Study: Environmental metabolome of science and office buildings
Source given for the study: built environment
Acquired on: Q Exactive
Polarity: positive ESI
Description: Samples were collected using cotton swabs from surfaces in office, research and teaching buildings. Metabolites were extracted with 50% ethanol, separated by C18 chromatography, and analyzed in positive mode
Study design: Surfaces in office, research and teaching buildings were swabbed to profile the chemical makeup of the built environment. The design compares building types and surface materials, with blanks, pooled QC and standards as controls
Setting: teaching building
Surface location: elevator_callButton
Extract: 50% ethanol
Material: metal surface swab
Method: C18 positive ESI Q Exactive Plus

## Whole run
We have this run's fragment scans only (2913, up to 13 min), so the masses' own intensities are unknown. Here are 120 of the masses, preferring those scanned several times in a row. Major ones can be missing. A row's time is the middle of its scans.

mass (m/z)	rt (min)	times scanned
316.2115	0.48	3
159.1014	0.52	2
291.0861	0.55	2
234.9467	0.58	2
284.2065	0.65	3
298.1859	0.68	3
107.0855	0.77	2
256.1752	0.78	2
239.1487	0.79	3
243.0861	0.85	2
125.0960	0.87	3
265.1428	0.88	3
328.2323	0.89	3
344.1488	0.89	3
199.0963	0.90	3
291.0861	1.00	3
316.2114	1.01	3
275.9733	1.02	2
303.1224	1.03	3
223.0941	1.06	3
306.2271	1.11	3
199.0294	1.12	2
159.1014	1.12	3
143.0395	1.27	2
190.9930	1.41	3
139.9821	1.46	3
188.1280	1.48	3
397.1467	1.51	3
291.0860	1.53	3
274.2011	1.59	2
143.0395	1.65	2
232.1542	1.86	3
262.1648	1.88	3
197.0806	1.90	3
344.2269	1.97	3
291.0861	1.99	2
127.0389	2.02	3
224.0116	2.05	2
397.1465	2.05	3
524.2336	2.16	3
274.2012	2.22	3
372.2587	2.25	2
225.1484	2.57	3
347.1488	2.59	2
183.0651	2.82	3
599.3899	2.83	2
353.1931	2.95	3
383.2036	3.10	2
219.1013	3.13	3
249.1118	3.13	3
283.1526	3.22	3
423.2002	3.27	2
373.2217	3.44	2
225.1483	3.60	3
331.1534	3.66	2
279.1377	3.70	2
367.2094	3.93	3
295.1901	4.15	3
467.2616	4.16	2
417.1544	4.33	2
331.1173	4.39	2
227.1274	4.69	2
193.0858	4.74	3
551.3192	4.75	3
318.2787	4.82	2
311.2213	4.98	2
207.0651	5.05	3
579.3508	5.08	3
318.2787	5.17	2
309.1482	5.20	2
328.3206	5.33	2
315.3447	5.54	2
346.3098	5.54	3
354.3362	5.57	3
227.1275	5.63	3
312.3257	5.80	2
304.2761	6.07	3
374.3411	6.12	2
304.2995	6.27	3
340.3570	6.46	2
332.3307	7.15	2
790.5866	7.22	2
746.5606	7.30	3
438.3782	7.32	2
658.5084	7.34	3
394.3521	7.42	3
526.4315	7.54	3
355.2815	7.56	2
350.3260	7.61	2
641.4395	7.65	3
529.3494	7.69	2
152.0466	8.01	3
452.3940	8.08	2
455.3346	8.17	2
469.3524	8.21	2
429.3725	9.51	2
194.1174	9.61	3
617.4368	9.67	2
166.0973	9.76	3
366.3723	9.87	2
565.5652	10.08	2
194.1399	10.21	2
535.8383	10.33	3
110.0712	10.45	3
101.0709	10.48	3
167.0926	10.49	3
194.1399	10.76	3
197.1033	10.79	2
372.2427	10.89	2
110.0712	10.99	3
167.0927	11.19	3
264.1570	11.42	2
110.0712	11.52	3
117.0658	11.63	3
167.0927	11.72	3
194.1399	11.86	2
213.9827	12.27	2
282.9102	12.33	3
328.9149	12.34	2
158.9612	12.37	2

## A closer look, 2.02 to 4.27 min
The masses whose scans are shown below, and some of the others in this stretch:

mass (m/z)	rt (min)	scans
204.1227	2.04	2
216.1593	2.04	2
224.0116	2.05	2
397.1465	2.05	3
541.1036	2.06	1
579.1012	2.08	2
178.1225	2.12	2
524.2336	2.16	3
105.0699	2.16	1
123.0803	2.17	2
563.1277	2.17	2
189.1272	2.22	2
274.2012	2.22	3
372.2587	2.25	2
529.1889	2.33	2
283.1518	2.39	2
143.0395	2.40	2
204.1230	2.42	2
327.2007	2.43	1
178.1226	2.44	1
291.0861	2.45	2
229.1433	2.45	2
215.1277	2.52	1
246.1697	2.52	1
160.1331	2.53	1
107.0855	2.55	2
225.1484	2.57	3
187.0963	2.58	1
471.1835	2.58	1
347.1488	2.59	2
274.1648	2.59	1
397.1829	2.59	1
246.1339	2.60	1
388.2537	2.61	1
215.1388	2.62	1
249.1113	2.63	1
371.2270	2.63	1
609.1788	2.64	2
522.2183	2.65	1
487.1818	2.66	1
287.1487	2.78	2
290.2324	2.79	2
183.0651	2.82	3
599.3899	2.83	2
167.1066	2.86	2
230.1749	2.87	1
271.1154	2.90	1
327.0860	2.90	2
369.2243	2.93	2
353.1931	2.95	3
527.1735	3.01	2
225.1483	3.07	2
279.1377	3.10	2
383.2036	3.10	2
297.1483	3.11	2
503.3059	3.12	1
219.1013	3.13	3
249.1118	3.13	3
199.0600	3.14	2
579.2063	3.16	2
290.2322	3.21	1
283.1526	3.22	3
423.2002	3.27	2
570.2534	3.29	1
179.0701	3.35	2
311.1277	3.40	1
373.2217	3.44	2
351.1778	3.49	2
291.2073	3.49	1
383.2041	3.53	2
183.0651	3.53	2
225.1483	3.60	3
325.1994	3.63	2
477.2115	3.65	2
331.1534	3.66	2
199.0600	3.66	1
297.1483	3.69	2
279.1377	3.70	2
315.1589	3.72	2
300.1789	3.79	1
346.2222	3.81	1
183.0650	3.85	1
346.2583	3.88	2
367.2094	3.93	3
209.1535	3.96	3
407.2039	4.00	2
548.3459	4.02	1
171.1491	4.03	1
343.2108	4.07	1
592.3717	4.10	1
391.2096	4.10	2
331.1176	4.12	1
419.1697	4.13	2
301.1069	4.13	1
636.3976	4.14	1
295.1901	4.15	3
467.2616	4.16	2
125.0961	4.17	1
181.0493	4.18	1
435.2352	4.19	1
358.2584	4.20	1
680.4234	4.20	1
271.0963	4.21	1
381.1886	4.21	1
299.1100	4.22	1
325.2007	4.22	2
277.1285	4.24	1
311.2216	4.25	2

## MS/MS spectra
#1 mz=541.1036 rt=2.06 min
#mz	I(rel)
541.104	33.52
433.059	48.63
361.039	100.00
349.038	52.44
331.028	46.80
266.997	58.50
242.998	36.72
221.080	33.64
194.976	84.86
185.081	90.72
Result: No annotation.

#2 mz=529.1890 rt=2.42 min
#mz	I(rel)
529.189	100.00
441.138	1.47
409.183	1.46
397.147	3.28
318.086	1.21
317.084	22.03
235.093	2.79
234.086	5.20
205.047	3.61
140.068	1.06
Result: Ion C22H34NaO13+, likely [M+Na]+ of C22H34O13; structure open. Estimated probability 0.94.
Peaks:
- 205.047: C9H10NaO4+
- 234.086: C11H15NaO4+•
- 235.093: C11H16NaO4+
- 317.084: C11H18NaO9+
- 397.147: C17H26NaO9+
- 409.183: C19H30NaO8+
- 529.189: C22H34NaO13+ (precursor)

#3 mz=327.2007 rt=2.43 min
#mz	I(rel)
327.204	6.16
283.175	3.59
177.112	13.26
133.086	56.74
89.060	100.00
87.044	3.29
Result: C14H30O8, seen as [M+H]+; assigned to heptaethylene glycol, OCCOCCOCCOCCOCCOCCOCCO. Estimated probability 0.98.
Peaks:
- 89.060: C4H9O2+ (piece *CCOCCO)
- 133.086: C6H13O3+ (piece *CCOCCOCCO)
- 177.112: C8H17O4+ (piece *CCOCCOCCOCCO)
- 327.204: C14H31O8+ (precursor)
Structure candidates for C14H30O8 [M+H]+, most likely first:
- 0.98 heptaethylene glycol, OCCOCCOCCOCCOCCOCCOCCO
- 0.02 not listed

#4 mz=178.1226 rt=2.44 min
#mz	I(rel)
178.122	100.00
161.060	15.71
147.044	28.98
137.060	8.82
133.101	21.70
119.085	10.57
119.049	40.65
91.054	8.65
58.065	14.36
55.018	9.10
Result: Ion formula C11H16NO+; adduct and structure open. Estimated probability 0.94.
Peaks:
- 55.018: C3H3O+
- 58.065: C3H8N+
- 91.054: C7H7+ (C4H9NO lost)
- 119.049: C8H7O+ (C3H9N lost)
- 119.085: C9H11+ (C2H5NO lost)
- 133.101: C10H13+ (CH3NO lost)
- 178.122: C11H16NO+ (precursor)
Structure candidates for C11H16NO [M]+, most likely first:
- 0.33 trimethyl(phenacyl)azanium, C[N+](C)(C)CC(=O)c1ccccc1
- 0.67 not listed

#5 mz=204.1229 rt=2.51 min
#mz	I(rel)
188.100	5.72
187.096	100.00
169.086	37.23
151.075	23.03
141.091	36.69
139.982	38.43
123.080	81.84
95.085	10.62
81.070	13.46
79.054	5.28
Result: Ion C9H18NO4+, likely [M+NH4]+ of C9H14O4; structure open. Estimated probability 0.98.
Peaks:
- 79.054: C6H7+
- 81.070: C6H9+
- 95.085: C7H11+
- 123.080: C8H11O+
- 141.091: C8H13O2+ (CH5NO2 lost)
- 151.075: C9H11O2+ (2 H2O + NH3 lost)
- 169.086: C9H13O3+ (H2O + NH3 lost)
- 187.096: C9H15O4+ (NH3 lost)

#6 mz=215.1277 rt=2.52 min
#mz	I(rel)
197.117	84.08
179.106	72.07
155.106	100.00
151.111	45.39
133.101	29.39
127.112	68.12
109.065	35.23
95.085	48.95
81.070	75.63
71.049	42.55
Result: Ion C11H19O4+, likely [M+H]+ of C11H18O4; structure open. Estimated probability 0.95.
Peaks:
- 71.049: C4H7O+
- 81.070: C6H9+
- 95.085: C7H11+
- 109.065: C7H9O+
- 127.112: C8H15O+ (C3H4O3 lost)
- 133.101: C10H13+
- 151.111: C10H15O+ (CH2O2 + H2O lost)
- 155.106: C9H15O2+ (C2H4O2 lost)
- 179.106: C11H15O2+ (2 H2O lost)
- 197.117: C11H17O3+ (H2O lost)

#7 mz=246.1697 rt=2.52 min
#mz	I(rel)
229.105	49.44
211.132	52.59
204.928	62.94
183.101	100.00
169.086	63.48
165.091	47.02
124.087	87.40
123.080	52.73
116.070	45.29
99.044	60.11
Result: Ion formula C12H24NO4+; adduct and structure open. Estimated probability 0.93.
Peaks:
- 99.044: C5H7O2+
- 123.080: C8H11O+
- 165.091: C10H13O2+
- 169.086: C9H13O3+
- 183.101: C10H15O3+
- 211.132: C12H19O3+ (H2O + NH3 lost)

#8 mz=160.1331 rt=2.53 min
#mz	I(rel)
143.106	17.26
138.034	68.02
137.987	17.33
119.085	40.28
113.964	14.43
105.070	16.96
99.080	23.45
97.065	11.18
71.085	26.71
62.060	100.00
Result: Ion formula C8H18NO2+; adduct and structure open. Estimated probability 1.00.
Peaks:
- 62.060: C2H8NO+ (C6H10O lost)
- 71.085: C5H11+ (C3H7NO2 lost)
- 97.065: C6H9O+
- 99.080: C6H11O+ (C2H7NO lost)
- 143.106: C8H15O2+ (NH3 lost)

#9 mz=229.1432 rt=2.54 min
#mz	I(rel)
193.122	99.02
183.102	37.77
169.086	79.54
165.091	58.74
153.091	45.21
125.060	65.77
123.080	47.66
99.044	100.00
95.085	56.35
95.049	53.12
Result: Ion C12H21O4+, likely [M+H]+ of C12H20O4; structure open. Estimated probability 0.98.
Peaks:
- 95.049: C6H7O+
- 95.085: C7H11+
- 99.044: C5H7O2+
- 123.080: C8H11O+
- 125.060: C7H9O2+
- 153.091: C9H13O2+ (C3H8O2 lost)
- 165.091: C10H13O2+
- 169.086: C9H13O3+ (C3H8O lost)
- 183.102: C10H15O3+ (C2H6O lost)
- 193.122: C12H17O2+ (2 H2O lost)

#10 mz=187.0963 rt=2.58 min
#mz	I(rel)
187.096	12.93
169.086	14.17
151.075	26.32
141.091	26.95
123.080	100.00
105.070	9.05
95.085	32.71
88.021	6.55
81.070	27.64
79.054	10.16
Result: Ion formula C9H15O4+; adduct and structure open. Estimated probability 1.00.
Peaks:
- 79.054: C6H7+
- 81.070: C6H9+
- 95.085: C7H11+ (C2H4O4 lost)
- 105.070: C8H9+
- 123.080: C8H11O+ (CH2O2 + H2O lost)
- 141.091: C8H13O2+ (CH2O2 lost)
- 151.075: C9H11O2+ (2 H2O lost)
- 169.086: C9H13O3+ (H2O lost)
- 187.096: C9H15O4+ (precursor)

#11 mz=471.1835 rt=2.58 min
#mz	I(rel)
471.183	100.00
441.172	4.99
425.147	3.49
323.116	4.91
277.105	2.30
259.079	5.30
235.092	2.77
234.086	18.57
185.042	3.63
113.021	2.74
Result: Ion C20H32NaO11+, likely [M+Na]+ of C20H32O11; structure open. Estimated probability 1.00.
Peaks:
- 113.021: C3H6NaO3+
- 185.042: C6H10NaO5+
- 234.086: C11H15NaO4+•
- 259.079: C9H16NaO7+
- 277.105: C13H18NaO5+
- 441.172: C19H30NaO10+ (CH2O lost)
- 471.183: C20H32NaO11+ (precursor)
Structure candidates for C20H32O11 [M+Na]+, most likely first:
- 0.12 COc1cc(CCCO)cc(OC)c1OC(CO)COC1OC(CO)C(O)C(O)C1O (in silico)
- 0.10 COc1cc(OC(CO)COC2OC(CO)C(O)C(O)C2O)c(OC)cc1CCCO
- 0.78 not listed

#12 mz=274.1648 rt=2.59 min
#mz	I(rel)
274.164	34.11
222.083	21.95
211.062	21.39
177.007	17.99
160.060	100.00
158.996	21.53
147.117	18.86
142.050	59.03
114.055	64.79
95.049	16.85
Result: Ion formula C13H24NO5+; adduct and structure open. Estimated probability 0.93.
Peaks:
- 95.049: C6H7O+
- 147.117: C11H15+
- 160.060: C6H10NO4+
- 274.164: C13H24NO5+ (precursor)

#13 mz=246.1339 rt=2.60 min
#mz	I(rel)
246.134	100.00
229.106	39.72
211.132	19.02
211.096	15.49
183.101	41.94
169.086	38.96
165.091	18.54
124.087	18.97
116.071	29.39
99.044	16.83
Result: Ion formula C11H20NO5+; adduct and structure open. Estimated probability 0.99.
Peaks:
- 99.044: C5H7O2+
- 165.091: C10H13O2+
- 169.086: C9H13O3+ (C2H7NO2 lost)
- 183.101: C10H15O3+ (CH5NO2 lost)
- 211.096: C11H15O4+ (H2O + NH3 lost)
- 246.134: C11H20NO5+ (precursor)

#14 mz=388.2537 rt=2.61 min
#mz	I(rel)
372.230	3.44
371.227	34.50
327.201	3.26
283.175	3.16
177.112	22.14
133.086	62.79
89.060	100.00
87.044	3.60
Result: C16H34O9, seen as [M+NH4]+; assigned to Octaethylene glycol, OCCOCCOCCOCCOCCOCCOCCOCCO. Estimated probability 0.90. Class: Organooxygen compounds.
Peaks:
- 89.060: C4H9O2+ (piece *CCOCCO)
- 133.086: C6H13O3+ (piece *CCOCCOCCO)
- 177.112: C8H17O4+ (piece *CCOCCOCCOCCO)
- 371.227: C16H35O9+ (NH3 lost)
Structure candidates for C16H34O9 [M+NH4]+, most likely first:
- 0.90 Octaethylene glycol, OCCOCCOCCOCCOCCOCCOCCOCCO
- 0.10 not listed

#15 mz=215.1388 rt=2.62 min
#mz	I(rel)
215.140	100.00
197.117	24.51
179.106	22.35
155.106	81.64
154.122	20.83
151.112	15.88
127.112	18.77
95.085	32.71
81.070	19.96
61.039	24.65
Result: Ion C10H19N2O3+, likely [M+H]+ of C10H18N2O3; structure open. Estimated probability 0.92.
Peaks:
- 81.070: C6H9+
- 95.085: C7H11+
- 127.112: C8H15O+ (C2H4N2O2 lost)
- 154.122: C9H16NO+ (CH3NO2 lost)
- 155.106: C9H15O2+ (CH4N2O lost)
- 215.140: C10H19N2O3+ (precursor)
Structure candidates for C10H18N2O3 [M+H]+, most likely first:
- 0.32 Dethiobiotin, CC1NC(=O)NC1CCCCCC(=O)O
- 0.68 not listed

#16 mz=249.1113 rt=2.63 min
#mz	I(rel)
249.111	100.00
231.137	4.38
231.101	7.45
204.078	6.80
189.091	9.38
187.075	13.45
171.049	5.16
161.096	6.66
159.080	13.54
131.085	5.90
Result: Ion formula C14H17O4+; adduct and structure open. Estimated probability 0.99.
Peaks:
- 131.085: C10H11+
- 159.080: C11H11O+ (C3H6O3 lost)
- 161.096: C11H13O+ (C3H4O3 lost)
- 187.075: C12H11O2+ (C2H6O2 lost)
- 189.091: C12H13O2+ (C2H4O2 lost)
- 204.078: C12H12O3+•
- 231.101: C14H15O3+ (H2O lost)
- 249.111: C14H17O4+ (precursor)

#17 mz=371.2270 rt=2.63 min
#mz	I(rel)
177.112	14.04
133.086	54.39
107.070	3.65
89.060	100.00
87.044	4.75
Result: Appears at about the same time as scan 14, and together they fit one molecule, C16H34O9, as [M+NH4]+ there and [M+H]+ here. C16H34O9, seen as [M+H]+; assigned to Octaethylene glycol, OCCOCCOCCOCCOCCOCCOCCOCCO. Estimated probability 0.92.
Peaks:
- 87.044: C4H7O2+
- 89.060: C4H9O2+ (piece *CCOCCO)
- 133.086: C6H13O3+ (piece *CCOCCOCCO)
- 177.112: C8H17O4+ (piece *CCOCCOCCOCCO)
Structure candidates for C16H34O9 [M+H]+, most likely first:
- 0.92 Octaethylene glycol, OCCOCCOCCOCCOCCOCCOCCOCCO
- 0.08 not listed

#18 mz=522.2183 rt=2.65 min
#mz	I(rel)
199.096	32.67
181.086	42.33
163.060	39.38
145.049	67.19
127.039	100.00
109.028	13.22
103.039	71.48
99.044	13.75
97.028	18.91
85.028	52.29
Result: Ion C22H36NO13+, likely [M+NH4]+ of C22H32O13; structure open. Estimated probability 0.99.
Peaks:
- 85.028: C4H5O2+
- 97.028: C5H5O2+
- 99.044: C5H7O2+
- 103.039: C4H7O3+
- 109.028: C6H5O2+
- 127.039: C6H7O3+
- 145.049: C6H9O4+
- 163.060: C6H11O5+
- 181.086: C10H13O3+
- 199.096: C10H15O4+

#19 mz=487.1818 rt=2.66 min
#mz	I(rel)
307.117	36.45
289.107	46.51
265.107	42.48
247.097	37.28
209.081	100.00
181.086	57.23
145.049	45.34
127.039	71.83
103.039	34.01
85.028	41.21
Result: Appears at about the same time as scan 18, and the two masses fit one molecule, C22H32O13, as [M+NH4]+ there and [M+H-H2O]+ here. So this ion is probably C22H31O12+.
Peaks:
- 85.028: C4H5O2+
- 103.039: C4H7O3+
- 127.039: C6H7O3+
- 145.049: C6H9O4+
- 181.086: C10H13O3+
- 209.081: C11H13O4+
- 247.097: C14H15O4+
- 265.107: C14H17O5+
- 289.107: C16H17O5+
- 307.117: C16H19O6+

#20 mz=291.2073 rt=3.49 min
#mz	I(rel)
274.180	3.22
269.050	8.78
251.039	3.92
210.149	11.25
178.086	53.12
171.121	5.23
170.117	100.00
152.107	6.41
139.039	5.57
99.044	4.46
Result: Candidate ion formulas, none certain: C17H27N2O2+, score 0.41. Small ions: 170.117 C9H16NO2+, 152.107 C9H14NO+.

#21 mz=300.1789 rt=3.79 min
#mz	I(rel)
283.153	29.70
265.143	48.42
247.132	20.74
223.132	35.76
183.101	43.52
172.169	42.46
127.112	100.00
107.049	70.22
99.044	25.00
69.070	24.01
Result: Neutral losses: NH3 to 283.153. Small ions: 172.169 C10H22NO+, 127.112 C8H15O+, 107.049 C7H7O+, 99.044 C5H7O2+, 69.070 C5H9+.

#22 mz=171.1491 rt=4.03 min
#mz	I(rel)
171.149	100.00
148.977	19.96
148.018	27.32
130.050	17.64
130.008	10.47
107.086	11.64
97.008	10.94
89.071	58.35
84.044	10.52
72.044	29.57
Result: Tentatively 3-Cyclohexyl-1,1-dimethylurea, CN(C)C(=O)NC1CCCCC1 or a related isomer (C9H18N2O, [M+H]+). Estimated probability 0.55.
Peaks:
- 72.044: C3H6NO+ (C6H13N lost)
- 84.044: C4H6NO+ (C5H13N lost)
- 89.071: C3H9N2O+ (C6H10 lost)
- 107.086: C8H11+
- 171.149: C9H19N2O+ (precursor)
Structure candidates for C9H18N2O [M+H]+, most likely first:
- 0.47 3-Cyclohexyl-1,1-dimethylurea, CN(C)C(=O)NC1CCCCC1
- 0.53 not listed

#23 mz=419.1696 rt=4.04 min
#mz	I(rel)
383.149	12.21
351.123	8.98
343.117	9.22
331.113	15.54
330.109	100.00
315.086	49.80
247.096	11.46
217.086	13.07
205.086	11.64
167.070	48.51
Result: [M+H]+ of C22H26O8; probably syringaresinol, COc1cc(C2OCC3C(c4cc(OC)c(O)c(OC)c4)OCC23)cc(OC)c1O or a near isomer. Estimated probability 0.80.
Peaks:
- 167.070: C9H11O3+
- 205.086: C12H13O3+
- 217.086: C13H13O3+
- 247.096: C14H15O4+
- 315.086: C17H15O6+
- 330.109: C18H18O6+•
- 343.117: C19H19O6+ (C3H8O2 lost)
- 351.123: C21H19O5+
- 383.149: C22H23O6+ (2 H2O lost)
Structure candidates for C22H26O8 [M+H]+, most likely first:
- 0.34 syringaresinol, COc1cc(C2OCC3C(c4cc(OC)c(O)c(OC)c4)OCC23)cc(OC)c1O
- 0.66 not listed

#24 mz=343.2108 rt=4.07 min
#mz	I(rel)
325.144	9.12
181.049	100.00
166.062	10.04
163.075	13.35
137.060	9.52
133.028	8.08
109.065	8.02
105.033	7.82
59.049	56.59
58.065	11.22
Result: Likely metal adduct ion. Estimated probability 0.51.

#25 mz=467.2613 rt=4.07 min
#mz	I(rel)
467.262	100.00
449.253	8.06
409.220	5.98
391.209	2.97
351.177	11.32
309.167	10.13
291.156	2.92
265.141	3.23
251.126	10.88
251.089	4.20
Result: Ion C23H40NaO8+, likely [M+Na]+ of C23H40O8; structure open. A better scan would help confirm this. Estimated probability 0.76.
Peaks:
- 251.089: C11H16NaO5+
- 251.126: C12H20NaO4+
- 265.141: C13H22NaO4+
- 291.156: C15H24NaO4+
- 309.167: C15H26NaO5+
- 351.177: C17H28NaO6+
- 391.209: C20H32NaO6+ (C3H8O2 lost)
- 409.220: C20H34NaO7+ (C3H6O lost)
- 467.262: C23H40NaO8+ (precursor)

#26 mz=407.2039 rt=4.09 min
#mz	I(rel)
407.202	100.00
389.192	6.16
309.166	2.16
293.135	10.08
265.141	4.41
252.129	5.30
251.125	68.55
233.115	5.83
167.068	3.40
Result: Best ion formula, uncertain: C20H32NaO7+. A better scan would help confirm this. Estimated probability 0.76.
Peaks:
- 167.068: C7H12NaO3+
- 233.115: C12H18NaO3+
- 251.125: C12H20NaO4+
- 265.141: C13H22NaO4+
- 293.135: C14H22NaO5+
- 389.192: C20H30NaO6+ (H2O lost)
- 407.202: C20H32NaO7+ (precursor)

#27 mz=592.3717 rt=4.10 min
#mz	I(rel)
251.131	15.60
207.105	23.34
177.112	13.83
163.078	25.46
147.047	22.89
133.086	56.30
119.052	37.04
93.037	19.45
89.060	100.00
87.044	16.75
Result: Small ions: 133.086 C6H13O3+, 89.060 C4H9O2+, 87.044 C4H7O2+.

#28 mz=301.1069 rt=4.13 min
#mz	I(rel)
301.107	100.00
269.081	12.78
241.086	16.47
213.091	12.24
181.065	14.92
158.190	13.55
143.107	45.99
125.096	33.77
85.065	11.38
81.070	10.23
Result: Ion formula C17H17O5+; adduct and structure open. Estimated probability 1.00.
Peaks:
- 81.070: C6H9+
- 85.065: C5H9O+
- 181.065: C13H9O+
- 213.091: C14H13O2+ (C3H4O3 lost)
- 241.086: C15H13O3+ (C2H4O2 lost)
- 269.081: C16H13O4+ (CH4O lost)
- 301.107: C17H17O5+ (precursor)

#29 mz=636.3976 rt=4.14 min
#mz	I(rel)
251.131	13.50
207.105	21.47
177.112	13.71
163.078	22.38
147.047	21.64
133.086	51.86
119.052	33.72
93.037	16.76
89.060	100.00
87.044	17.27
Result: Small ions: 133.086 C6H13O3+, 89.060 C4H9O2+, 87.044 C4H7O2+.

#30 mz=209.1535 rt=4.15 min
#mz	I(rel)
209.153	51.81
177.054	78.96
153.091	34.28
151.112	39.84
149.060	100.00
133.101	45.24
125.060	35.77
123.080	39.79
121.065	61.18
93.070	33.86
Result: Ion C13H21O2+, likely [M+H]+ of C13H20O2; structure open. Estimated probability 0.92.
Peaks:
- 93.070: C7H9+
- 121.065: C8H9O+ (C5H12O lost)
- 123.080: C8H11O+ (C5H10O lost)
- 125.060: C7H9O2+ (C6H12 lost)
- 133.101: C10H13+ (C3H8O2 lost)
- 151.112: C10H15O+ (C3H6O lost)
- 153.091: C9H13O2+ (C4H8 lost)
- 209.153: C13H21O2+ (precursor)

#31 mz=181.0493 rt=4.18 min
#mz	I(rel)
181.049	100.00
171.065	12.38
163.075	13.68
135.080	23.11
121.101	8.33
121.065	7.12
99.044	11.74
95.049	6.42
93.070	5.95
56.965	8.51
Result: Ion formula C9H9O4+; adduct and structure open.

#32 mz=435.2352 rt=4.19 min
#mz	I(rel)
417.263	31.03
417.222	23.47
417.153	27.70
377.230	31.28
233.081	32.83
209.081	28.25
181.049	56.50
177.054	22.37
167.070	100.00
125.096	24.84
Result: Candidate ion formulas, none certain: C22H36NaO7+, score 0.68. Top candidate: [M+Na]+ of C22H36O7. Under C22H36NaO7+: peaks explained: 377.230 C20H34NaO5+, 233.081 C13H13O4+, 209.081 C11H13O4+, 181.049 C9H9O4+, 177.054 C10H9O3+, 167.070 C9H11O3+, 125.096 C8H13O+.

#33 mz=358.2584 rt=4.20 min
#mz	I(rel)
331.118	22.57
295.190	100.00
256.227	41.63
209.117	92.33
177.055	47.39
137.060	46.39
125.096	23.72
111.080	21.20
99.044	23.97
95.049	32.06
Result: Ion formula C19H36NO5+; adduct and structure open. A better scan would help confirm this. Estimated probability 0.93.
Peaks:
- 95.049: C6H7O+
- 99.044: C5H7O2+
- 111.080: C7H11O+
- 125.096: C8H13O+
- 137.060: C8H9O2+
- 177.055: C10H9O3+
- 256.227: C15H30NO2+
- 295.190: C17H27O4+

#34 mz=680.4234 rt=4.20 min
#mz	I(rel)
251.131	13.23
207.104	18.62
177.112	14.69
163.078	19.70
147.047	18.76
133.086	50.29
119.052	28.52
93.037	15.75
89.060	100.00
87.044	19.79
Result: Small ions: 133.086 C6H13O3+, 89.060 C4H9O2+, 87.044 C4H7O2+.

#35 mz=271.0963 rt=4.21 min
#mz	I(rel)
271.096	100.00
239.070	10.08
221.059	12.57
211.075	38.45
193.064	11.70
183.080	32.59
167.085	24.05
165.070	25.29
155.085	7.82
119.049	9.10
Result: Tentatively COc1cc(C=Cc2ccc(O)c(C=O)c2)ccc1O or a related isomer (C16H14O4, [M+H]+). Estimated probability 0.50.
Peaks:
- 119.049: C8H7O+
- 155.085: C12H11+
- 165.070: C13H9+
- 167.085: C13H11+
- 183.080: C13H11O+ (C3H4O3 lost)
- 193.064: C14H9O+ (C2H6O3 lost)
- 211.075: C14H11O2+ (C2H4O2 lost)
- 221.059: C15H9O2+
- 239.070: C15H11O3+ (CH4O lost)
- 271.096: C16H15O4+ (precursor)
Structure candidates for C16H14O4 [M+H]+, most likely first:
- 0.12 COc1cc(C=Cc2ccc(O)c(C=O)c2)ccc1O
- 0.05 COc1cc(C=Cc2ccc(O)cc2)cc(C=O)c1O (in silico)
- 0.83 not listed

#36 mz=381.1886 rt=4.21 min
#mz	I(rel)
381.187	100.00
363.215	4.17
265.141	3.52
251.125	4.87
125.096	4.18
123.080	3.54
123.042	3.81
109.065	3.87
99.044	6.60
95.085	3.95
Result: Best ion formula, uncertain: C18H30NaO7+. Estimated probability 0.58.
Peaks:
- 95.085: C7H11+
- 99.044: C5H7O2+
- 109.065: C7H9O+
- 123.042: C5H8NaO2+
- 123.080: C8H11O+
- 125.096: C8H13O+
- 251.125: C12H20NaO4+
- 265.141: C13H22NaO4+
- 381.187: C18H30NaO7+ (precursor)

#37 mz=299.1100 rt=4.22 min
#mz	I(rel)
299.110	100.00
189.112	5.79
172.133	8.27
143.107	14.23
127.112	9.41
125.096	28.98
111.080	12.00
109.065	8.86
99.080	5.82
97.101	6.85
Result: Best ion formula, uncertain: C12H20NaO7+. Estimated probability 0.78.
Peaks:
- 97.101: C7H13+
- 99.080: C6H11O+
- 109.065: C7H9O+
- 111.080: C7H11O+
- 125.096: C8H13O+
- 127.112: C8H15O+
- 143.107: C8H15O2+
- 189.112: C9H17O4+
- 299.110: C12H20NaO7+ (precursor)

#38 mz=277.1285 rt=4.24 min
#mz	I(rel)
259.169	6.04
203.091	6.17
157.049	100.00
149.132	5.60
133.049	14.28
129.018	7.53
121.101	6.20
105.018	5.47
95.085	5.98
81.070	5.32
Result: [M+H]+ of C12H20O7, probably Triethyl citrate, CCOC(=O)CC(O)(CC(=O)OCC)C(=O)OCC. Estimated probability 0.78.
Peaks:
- 81.070: C6H9+
- 95.085: C7H11+
- 105.018: C3H5O4+
- 121.101: C9H13+
- 129.018: C5H5O4+
- 133.049: C5H9O4+
- 157.049: C7H9O4+
- 203.091: C9H15O5+ (C3H6O2 lost)
Structure candidates for C12H20O7 [M+H]+, most likely first:
- 0.78 Triethyl citrate, CCOC(=O)CC(O)(CC(=O)OCC)C(=O)OCC
- 0.22 not listed

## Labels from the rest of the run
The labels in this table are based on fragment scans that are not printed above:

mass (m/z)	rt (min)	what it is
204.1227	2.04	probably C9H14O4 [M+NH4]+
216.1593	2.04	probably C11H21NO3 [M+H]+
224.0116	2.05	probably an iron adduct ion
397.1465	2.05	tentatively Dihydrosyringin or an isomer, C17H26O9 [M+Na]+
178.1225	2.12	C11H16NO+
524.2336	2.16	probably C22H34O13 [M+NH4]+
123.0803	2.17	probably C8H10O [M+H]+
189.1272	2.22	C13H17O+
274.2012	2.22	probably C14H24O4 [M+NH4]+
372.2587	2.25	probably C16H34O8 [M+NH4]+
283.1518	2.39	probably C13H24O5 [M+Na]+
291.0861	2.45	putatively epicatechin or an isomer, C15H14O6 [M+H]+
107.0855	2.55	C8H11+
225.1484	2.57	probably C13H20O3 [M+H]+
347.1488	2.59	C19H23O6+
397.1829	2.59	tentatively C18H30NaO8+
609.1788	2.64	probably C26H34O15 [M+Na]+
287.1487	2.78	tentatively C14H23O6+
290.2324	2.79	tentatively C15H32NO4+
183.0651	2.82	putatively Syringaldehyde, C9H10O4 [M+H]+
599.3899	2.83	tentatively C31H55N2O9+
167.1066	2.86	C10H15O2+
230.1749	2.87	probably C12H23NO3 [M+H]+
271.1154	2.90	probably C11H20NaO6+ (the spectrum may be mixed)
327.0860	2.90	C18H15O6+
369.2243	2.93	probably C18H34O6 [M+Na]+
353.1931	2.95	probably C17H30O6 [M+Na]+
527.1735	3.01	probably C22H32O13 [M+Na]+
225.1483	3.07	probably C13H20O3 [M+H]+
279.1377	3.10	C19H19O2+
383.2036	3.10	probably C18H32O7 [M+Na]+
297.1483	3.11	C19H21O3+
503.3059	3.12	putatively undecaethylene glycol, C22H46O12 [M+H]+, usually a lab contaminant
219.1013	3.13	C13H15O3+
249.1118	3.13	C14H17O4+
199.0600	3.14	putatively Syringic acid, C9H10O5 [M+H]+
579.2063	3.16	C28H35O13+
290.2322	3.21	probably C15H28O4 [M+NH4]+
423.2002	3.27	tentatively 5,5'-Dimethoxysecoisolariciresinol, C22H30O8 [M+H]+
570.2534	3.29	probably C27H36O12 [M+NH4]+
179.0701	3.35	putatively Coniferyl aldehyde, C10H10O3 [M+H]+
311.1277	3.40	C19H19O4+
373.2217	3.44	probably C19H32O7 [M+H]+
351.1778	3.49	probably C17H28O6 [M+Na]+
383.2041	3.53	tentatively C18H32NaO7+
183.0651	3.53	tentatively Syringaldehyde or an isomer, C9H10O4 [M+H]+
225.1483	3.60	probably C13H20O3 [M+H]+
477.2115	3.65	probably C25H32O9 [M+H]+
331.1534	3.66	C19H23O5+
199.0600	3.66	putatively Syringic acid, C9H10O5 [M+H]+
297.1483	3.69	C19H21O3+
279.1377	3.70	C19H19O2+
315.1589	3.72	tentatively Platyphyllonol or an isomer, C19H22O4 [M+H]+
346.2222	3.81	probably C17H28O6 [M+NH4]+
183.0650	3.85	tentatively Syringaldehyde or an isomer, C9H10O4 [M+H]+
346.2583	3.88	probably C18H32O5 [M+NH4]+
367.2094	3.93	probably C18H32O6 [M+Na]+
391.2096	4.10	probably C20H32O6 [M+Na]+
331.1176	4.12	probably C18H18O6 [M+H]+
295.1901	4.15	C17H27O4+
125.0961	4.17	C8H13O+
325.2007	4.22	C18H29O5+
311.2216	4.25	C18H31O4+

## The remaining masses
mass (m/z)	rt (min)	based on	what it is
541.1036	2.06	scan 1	unassigned
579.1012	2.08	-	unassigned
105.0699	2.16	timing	probably [M+H-H2O]+ of the molecule that gives 123.0803 (C8H10O)
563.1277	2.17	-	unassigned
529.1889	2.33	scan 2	probably C22H34O13 [M+Na]+
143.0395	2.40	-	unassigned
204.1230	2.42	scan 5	probably C9H14O4 [M+NH4]+
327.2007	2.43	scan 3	heptaethylene glycol, C14H30O8 [M+H]+, usually a lab contaminant
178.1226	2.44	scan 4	C11H16NO+
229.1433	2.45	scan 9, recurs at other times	probably C12H20O4 [M+H]+ (perhaps background, or a peak's tail)
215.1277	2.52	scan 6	probably C11H18O4 [M+H]+
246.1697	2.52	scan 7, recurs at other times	C12H24NO4+ (perhaps background, or a peak's tail)
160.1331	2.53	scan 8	C8H18NO2+
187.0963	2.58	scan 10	C9H15O4+
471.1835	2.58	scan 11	probably C20H32O11 [M+Na]+
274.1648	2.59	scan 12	C13H24NO5+
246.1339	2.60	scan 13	C11H20NO5+
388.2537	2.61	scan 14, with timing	probably [M+NH4]+ of the molecule that gives 371.2270 (Octaethylene glycol), usually a lab contaminant
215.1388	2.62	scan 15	probably C10H18N2O3 [M+H]+
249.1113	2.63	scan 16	C14H17O4+
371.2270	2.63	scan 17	Octaethylene glycol, C16H34O9 [M+H]+, usually a lab contaminant
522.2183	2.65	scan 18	probably C22H32O13 [M+NH4]+
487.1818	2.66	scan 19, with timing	probably [M+H-H2O]+ of the molecule that gives 522.2183 (C22H32O13)
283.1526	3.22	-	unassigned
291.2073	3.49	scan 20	unassigned
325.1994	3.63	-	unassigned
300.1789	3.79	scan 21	unassigned
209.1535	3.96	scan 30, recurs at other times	probably C13H20O2 [M+H]+ (perhaps background, or a peak's tail)
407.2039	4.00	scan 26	tentatively C20H32NaO7+
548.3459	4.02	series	likely a PEG-type polymer or detergent, in a series with steps of C2H4O
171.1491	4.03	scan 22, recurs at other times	tentatively 3-Cyclohexyl-1,1-dimethylurea or an isomer, C9H18N2O [M+H]+ (perhaps background, or a peak's tail)
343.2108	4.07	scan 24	probably a metal adduct ion
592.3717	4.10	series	likely a PEG-type polymer or detergent, in a series with steps of C2H4O
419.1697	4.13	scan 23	likely syringaresinol or an isomer, C22H26O8 [M+H]+
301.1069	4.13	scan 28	C17H17O5+
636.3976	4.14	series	likely a PEG-type polymer or detergent, in a series with steps of C2H4O
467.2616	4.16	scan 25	probably C23H40O8 [M+Na]+
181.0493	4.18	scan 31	probably C9H9O4+
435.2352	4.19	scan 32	unassigned
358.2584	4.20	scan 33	probably C19H36NO5+
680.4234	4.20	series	likely a PEG-type polymer or detergent, in a series with steps of C2H4O
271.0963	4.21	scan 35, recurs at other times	tentatively COc1cc(C=Cc2ccc(O)c(C=O)c2)ccc1O or an isomer, C16H14O4 [M+H]+ (perhaps background, or a peak's tail)
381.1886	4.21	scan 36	tentatively C18H30NaO7+
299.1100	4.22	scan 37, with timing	probably [M+Na]+ of the molecule that gives 277.1285 (likely Triethyl citrate), usually a lab contaminant
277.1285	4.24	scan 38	likely Triethyl citrate, C12H20O7 [M+H]+, usually a lab contaminant

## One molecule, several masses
- At 2.17 min, 2 masses probably come from one molecule, C8H10O: 123.0803 [M+H]+ and 105.0699 [M+H-H2O]+.
- At 2.63 min, 2 masses probably come from one molecule, Octaethylene glycol (C16H34O9), usually a lab contaminant: 371.2270 [M+H]+ and 388.2537 [M+NH4]+.
- At 2.65 min, 2 masses probably come from one molecule, C22H32O13: 522.2183 [M+NH4]+ and 487.1818 [M+H-H2O]+.
- At 4.24 min, 2 masses probably come from one molecule, likely Triethyl citrate (C12H20O7), usually a lab contaminant: 277.1285 [M+H]+ and 299.1100 [M+Na]+.